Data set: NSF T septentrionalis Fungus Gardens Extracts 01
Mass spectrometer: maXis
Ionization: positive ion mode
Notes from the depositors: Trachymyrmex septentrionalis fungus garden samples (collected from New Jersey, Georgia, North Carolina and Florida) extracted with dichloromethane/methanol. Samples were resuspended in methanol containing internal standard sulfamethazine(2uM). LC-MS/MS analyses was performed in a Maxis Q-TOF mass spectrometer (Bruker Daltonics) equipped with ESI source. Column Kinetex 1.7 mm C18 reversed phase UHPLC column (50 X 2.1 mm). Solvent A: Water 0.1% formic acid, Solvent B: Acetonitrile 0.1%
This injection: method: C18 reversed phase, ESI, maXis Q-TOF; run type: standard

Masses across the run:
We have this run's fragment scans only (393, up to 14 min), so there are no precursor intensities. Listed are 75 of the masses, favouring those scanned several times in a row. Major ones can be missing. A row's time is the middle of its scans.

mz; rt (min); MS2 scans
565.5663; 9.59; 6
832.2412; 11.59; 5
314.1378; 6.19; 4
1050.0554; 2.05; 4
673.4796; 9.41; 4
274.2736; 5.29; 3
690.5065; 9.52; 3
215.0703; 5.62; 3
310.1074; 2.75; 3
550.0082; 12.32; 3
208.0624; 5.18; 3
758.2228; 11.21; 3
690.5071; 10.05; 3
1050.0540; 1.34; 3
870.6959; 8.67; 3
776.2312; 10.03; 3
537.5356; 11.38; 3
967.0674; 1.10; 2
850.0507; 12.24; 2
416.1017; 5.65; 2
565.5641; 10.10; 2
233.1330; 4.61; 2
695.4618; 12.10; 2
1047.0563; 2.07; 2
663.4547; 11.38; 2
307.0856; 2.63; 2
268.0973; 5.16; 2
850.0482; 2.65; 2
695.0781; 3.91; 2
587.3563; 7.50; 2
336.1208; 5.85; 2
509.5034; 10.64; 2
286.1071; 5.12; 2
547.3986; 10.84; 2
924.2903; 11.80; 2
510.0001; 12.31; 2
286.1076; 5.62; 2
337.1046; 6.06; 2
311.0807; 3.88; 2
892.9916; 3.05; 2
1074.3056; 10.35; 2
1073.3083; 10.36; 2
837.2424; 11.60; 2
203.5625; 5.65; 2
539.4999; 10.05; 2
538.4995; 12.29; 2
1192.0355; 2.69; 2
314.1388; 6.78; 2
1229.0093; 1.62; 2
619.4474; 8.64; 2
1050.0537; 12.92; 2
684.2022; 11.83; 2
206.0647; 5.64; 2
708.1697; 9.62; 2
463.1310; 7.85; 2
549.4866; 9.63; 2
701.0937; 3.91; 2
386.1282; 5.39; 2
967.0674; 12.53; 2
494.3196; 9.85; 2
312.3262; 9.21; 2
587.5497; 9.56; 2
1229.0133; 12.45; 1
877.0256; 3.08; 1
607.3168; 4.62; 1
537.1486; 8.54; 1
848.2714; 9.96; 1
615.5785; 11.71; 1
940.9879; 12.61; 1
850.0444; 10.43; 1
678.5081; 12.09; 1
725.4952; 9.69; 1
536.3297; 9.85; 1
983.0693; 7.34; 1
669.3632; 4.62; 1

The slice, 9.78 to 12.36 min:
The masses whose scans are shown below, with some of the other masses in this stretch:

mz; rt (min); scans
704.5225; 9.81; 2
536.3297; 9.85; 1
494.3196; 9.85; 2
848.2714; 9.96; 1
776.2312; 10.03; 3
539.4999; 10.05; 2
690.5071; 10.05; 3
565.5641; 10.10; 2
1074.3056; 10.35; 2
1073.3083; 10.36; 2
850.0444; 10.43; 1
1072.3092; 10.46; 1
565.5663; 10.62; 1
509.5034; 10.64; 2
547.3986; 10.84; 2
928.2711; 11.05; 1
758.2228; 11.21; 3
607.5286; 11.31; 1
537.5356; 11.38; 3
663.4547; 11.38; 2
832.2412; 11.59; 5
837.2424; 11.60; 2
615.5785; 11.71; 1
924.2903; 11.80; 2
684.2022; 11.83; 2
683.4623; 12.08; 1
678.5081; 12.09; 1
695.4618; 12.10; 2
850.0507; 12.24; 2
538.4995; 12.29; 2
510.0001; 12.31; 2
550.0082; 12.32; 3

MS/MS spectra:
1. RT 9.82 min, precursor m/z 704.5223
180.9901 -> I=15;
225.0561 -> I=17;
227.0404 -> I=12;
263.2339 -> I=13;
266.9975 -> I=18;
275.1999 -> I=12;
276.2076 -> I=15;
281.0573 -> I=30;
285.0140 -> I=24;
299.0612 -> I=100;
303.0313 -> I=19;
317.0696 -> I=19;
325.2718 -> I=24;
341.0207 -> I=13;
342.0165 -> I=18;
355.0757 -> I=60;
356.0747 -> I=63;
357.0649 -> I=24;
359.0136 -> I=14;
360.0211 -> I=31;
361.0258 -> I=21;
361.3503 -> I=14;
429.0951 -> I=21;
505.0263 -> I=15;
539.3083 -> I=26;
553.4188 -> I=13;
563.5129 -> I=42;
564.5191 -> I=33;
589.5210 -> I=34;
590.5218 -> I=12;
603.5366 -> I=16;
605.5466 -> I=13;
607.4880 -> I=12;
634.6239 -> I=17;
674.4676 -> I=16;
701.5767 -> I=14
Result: Tentative composition C38H75NO8P+.

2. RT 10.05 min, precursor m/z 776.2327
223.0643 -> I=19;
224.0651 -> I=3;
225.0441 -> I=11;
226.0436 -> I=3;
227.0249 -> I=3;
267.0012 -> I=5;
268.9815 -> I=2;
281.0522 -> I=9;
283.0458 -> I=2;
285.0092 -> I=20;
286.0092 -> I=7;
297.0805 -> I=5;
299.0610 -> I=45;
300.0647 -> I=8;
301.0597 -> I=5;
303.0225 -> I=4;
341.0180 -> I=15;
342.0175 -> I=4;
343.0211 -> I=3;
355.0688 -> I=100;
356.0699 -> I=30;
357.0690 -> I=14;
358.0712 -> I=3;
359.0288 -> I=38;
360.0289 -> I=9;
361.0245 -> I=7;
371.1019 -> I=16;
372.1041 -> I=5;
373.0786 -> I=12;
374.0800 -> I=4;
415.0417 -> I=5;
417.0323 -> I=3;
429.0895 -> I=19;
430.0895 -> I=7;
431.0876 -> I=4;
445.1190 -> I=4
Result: Likely siloxane background ion. Confidence 0.95.

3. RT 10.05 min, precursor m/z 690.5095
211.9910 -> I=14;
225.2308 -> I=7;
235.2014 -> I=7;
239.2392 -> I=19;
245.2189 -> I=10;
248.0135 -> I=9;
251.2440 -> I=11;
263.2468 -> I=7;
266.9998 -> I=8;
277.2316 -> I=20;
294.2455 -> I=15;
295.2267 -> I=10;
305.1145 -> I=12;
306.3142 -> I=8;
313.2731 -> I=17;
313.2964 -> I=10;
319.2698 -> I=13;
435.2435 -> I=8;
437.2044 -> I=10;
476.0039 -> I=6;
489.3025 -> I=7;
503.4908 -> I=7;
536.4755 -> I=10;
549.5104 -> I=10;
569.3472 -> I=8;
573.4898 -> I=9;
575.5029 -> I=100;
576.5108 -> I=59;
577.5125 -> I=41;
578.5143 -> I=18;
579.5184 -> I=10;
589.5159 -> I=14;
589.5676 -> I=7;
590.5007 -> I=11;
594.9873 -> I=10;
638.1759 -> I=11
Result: The ion is C37H73NO8P+. This scan alone may not settle the call. Confidence 0.92.
Peak assignments:
m/z 576.5108 C33H71NO4P+ loss of C4H2O4
m/z 313.2731 C19H37O3+
m/z 306.3142 C21H40N+
m/z 305.1145 C13H22O6P+
m/z 295.2267 C18H31O3+

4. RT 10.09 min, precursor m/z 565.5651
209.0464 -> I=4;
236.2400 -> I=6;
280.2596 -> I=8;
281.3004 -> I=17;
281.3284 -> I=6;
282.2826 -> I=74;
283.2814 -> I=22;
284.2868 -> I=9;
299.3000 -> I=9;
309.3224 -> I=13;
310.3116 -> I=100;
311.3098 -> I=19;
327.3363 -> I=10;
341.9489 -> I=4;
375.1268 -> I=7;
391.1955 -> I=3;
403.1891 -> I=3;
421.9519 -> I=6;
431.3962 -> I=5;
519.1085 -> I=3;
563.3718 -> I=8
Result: The ion is C36H73N2O2+. This scan alone may not settle the call. Much of the strong signal is not assigned to this ion.

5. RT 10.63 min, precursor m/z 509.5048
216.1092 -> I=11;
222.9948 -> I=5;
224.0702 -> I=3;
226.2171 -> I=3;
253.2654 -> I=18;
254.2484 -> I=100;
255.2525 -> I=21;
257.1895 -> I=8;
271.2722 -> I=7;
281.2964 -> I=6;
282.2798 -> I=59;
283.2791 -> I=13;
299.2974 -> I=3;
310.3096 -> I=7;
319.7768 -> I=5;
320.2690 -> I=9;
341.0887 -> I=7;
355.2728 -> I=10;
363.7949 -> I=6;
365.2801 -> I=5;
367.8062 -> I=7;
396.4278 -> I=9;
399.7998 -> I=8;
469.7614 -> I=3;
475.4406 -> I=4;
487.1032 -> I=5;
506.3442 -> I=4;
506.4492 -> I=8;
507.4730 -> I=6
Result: Tentative composition C32H65N2O2+. This scan alone may not settle the call. Confidence 0.72.
Peak assignments:
m/z 310.3096 C20H40NO+ loss of C12H25NO
m/z 282.2798 C18H36NO+
m/z 254.2484 C16H32NO+

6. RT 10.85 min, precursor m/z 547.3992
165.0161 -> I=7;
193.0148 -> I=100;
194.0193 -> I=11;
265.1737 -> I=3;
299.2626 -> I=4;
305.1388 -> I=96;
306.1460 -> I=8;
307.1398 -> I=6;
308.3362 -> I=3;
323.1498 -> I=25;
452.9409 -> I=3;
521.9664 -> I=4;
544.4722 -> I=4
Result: Ion C33H55O6+, likely [M+H]+ of C33H54O6; structure open. This scan alone may not settle the call. Confidence 0.81.
Peak assignments:
m/z 323.1498 C17H23O6+
m/z 305.1388 C17H21O5+
Structure candidates for C33H54O6 [M+H]+, most likely first:
42% trioctyl benzene-1,2,4-tricarboxylate, CCCCCCCCOC(=O)c1ccc(C(=O)OCCCCCCCC)c(C(=O)OCCCCCCCC)c1
24% Tris(2-ethylhexyl)trimellitate, CCCCC(CC)COC(=O)c1ccc(C(=O)OCC(CC)CCCC)c(C(=O)OCC(CC)CCCC)c1
34% other

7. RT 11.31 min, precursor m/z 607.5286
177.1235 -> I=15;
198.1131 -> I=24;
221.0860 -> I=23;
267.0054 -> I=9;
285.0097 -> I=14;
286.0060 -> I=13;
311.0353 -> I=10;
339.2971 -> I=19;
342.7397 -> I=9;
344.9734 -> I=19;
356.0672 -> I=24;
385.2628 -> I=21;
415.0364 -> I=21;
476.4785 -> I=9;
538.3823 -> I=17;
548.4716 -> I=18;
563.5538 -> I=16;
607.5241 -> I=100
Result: Likely siloxane background ion. This scan alone may not settle the call. Confidence 0.93.

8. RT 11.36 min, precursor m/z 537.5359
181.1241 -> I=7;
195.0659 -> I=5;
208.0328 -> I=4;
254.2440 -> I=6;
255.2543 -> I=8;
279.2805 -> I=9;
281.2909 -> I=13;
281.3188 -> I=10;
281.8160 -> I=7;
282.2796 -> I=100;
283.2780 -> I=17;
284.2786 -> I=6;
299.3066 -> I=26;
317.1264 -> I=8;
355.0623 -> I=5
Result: Ion C34H69N2O2+, likely [M+H]+ of C34H68N2O2; structure open. This scan alone may not settle the call. Confidence 0.91.
Peak assignments:
m/z 299.3066 C18H39N2O+
m/z 282.2796 C18H36NO+
m/z 281.3188 C20H41+
m/z 279.2805 C18H35N2+
Structure candidates for C34H68N2O2 [M+H]+, most likely first:
45% N-[2-(hexadecanoylamino)ethyl]hexadecanamide, CCCCCCCCCCCCCCCC(=O)NCCNC(=O)CCCCCCCCCCCCCCC
55% other

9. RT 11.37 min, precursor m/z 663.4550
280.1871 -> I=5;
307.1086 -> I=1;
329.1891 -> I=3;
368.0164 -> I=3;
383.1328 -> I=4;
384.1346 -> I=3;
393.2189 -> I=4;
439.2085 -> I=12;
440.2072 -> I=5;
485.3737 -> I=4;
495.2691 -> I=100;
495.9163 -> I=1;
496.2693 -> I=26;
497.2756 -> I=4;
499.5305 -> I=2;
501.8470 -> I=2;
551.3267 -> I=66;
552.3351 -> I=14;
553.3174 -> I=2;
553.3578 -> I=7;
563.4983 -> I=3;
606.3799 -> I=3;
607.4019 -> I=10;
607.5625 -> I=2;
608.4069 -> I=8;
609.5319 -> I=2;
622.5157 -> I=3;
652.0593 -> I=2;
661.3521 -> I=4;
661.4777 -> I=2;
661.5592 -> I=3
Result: The ion is C42H64O4P+. This scan alone may not settle the call.

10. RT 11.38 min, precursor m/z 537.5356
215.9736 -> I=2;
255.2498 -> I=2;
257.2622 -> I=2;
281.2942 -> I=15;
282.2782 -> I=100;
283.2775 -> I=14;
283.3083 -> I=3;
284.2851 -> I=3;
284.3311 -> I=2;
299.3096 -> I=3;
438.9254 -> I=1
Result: [M+H]+ of C34H68N2O2; a weak lead is N-[2-(hexadecanoylamino)ethyl]hexadecanamide, CCCCCCCCCCCCCCCC(=O)NCCNC(=O)CCCCCCCCCCCCCCC or something close to it. Confidence 0.67.
Peak assignments:
m/z 282.2782 C18H36NO+
m/z 281.2942 C18H37N2+

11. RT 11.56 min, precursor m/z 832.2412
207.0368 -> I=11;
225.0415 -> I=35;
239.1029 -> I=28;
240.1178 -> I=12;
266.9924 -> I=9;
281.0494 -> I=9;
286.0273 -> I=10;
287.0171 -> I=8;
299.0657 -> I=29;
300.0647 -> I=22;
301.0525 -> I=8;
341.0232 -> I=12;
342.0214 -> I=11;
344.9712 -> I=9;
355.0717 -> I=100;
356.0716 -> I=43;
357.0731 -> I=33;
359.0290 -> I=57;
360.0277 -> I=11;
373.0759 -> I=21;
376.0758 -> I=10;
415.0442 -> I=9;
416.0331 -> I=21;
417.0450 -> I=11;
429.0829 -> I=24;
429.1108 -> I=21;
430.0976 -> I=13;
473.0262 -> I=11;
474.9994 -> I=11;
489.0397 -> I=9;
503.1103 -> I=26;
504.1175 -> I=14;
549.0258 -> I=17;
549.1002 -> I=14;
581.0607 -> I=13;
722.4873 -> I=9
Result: Likely siloxane background ion. This scan alone may not settle the call. Confidence 0.93.

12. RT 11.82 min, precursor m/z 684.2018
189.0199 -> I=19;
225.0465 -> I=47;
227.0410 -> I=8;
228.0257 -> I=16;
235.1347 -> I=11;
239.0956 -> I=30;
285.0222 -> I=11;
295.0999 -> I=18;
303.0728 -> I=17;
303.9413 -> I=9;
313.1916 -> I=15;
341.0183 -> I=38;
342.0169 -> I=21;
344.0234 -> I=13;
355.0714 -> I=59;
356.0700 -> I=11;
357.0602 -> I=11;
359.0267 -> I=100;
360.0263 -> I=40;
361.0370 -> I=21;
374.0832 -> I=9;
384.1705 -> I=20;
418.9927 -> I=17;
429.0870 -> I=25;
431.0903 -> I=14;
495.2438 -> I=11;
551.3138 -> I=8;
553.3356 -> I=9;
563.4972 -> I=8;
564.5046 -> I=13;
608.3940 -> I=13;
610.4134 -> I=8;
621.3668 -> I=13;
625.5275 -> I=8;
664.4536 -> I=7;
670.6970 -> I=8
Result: Likely siloxane background ion. This scan alone may not settle the call. Confidence 0.93.

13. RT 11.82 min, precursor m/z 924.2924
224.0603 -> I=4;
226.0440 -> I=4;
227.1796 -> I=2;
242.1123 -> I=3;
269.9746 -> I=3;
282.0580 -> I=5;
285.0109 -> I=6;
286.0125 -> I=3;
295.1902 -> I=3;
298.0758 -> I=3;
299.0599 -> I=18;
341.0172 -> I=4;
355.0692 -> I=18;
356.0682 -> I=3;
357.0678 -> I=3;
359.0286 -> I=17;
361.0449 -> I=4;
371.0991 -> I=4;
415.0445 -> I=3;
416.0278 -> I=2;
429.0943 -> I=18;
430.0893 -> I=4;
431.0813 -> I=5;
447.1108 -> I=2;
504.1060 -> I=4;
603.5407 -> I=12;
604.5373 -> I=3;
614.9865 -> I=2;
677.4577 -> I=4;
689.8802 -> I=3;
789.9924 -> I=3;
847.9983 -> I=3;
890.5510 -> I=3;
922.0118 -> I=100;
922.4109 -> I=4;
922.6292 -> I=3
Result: Likely siloxane background ion. This scan alone may not settle the call. Confidence 0.93.

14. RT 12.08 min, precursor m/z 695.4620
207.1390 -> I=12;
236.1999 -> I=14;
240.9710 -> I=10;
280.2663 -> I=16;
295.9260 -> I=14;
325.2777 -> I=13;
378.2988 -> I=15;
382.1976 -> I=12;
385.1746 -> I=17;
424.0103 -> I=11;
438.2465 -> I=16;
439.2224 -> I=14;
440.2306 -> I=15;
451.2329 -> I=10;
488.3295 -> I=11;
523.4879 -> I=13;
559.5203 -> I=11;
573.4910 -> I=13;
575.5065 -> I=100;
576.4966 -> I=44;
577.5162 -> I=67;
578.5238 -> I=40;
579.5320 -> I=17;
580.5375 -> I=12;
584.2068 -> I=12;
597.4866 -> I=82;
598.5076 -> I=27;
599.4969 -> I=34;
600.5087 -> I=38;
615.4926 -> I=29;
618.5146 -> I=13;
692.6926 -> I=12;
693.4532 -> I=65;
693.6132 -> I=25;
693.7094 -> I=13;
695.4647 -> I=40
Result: Tentative composition C37H69NaO8P+.

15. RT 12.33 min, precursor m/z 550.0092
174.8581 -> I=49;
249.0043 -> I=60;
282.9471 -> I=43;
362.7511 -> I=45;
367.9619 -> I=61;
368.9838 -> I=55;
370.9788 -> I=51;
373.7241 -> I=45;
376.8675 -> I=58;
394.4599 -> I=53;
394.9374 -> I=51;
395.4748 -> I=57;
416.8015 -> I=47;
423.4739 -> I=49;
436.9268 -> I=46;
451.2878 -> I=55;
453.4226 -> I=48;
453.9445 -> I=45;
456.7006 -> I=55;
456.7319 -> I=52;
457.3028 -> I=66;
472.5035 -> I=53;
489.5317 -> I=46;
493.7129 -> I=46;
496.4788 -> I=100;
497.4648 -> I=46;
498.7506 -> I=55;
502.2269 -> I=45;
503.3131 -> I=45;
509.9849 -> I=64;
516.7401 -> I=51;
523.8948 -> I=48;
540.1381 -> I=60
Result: Likely inorganic or metal-containing ion. Confidence 0.65.

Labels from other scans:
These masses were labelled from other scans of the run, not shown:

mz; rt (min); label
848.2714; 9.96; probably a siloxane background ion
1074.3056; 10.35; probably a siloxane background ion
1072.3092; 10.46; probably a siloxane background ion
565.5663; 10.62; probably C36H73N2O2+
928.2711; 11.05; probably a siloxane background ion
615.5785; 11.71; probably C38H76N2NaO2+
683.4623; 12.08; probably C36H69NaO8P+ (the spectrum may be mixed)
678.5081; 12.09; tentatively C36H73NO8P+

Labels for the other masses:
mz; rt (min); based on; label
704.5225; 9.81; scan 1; tentatively C38H75NO8P+
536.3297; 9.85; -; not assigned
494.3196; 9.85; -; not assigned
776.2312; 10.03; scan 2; probably a siloxane background ion
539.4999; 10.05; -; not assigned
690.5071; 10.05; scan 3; probably C37H73NO8P+
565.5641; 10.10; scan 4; probably C36H73N2O2+ (the spectrum may be mixed)
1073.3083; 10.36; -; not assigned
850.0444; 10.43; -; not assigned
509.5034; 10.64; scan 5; tentatively C32H65N2O2+
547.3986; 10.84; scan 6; probably C33H54O6 [M+H]+
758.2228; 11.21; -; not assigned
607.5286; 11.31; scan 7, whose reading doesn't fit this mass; not assigned
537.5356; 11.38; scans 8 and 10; tentatively N-[2-(hexadecanoylamino)ethyl]hexadecanamide or an isomer, C34H68N2O2 [M+H]+, usually a lab contaminant
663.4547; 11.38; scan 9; probably C42H64O4P+
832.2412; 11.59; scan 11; probably a siloxane background ion
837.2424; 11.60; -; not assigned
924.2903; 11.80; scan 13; probably a siloxane background ion
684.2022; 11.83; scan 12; probably a siloxane background ion
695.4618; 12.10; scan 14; tentatively C37H69NaO8P+
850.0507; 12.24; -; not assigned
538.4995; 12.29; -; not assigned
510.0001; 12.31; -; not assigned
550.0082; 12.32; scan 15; probably an inorganic or metal-containing ion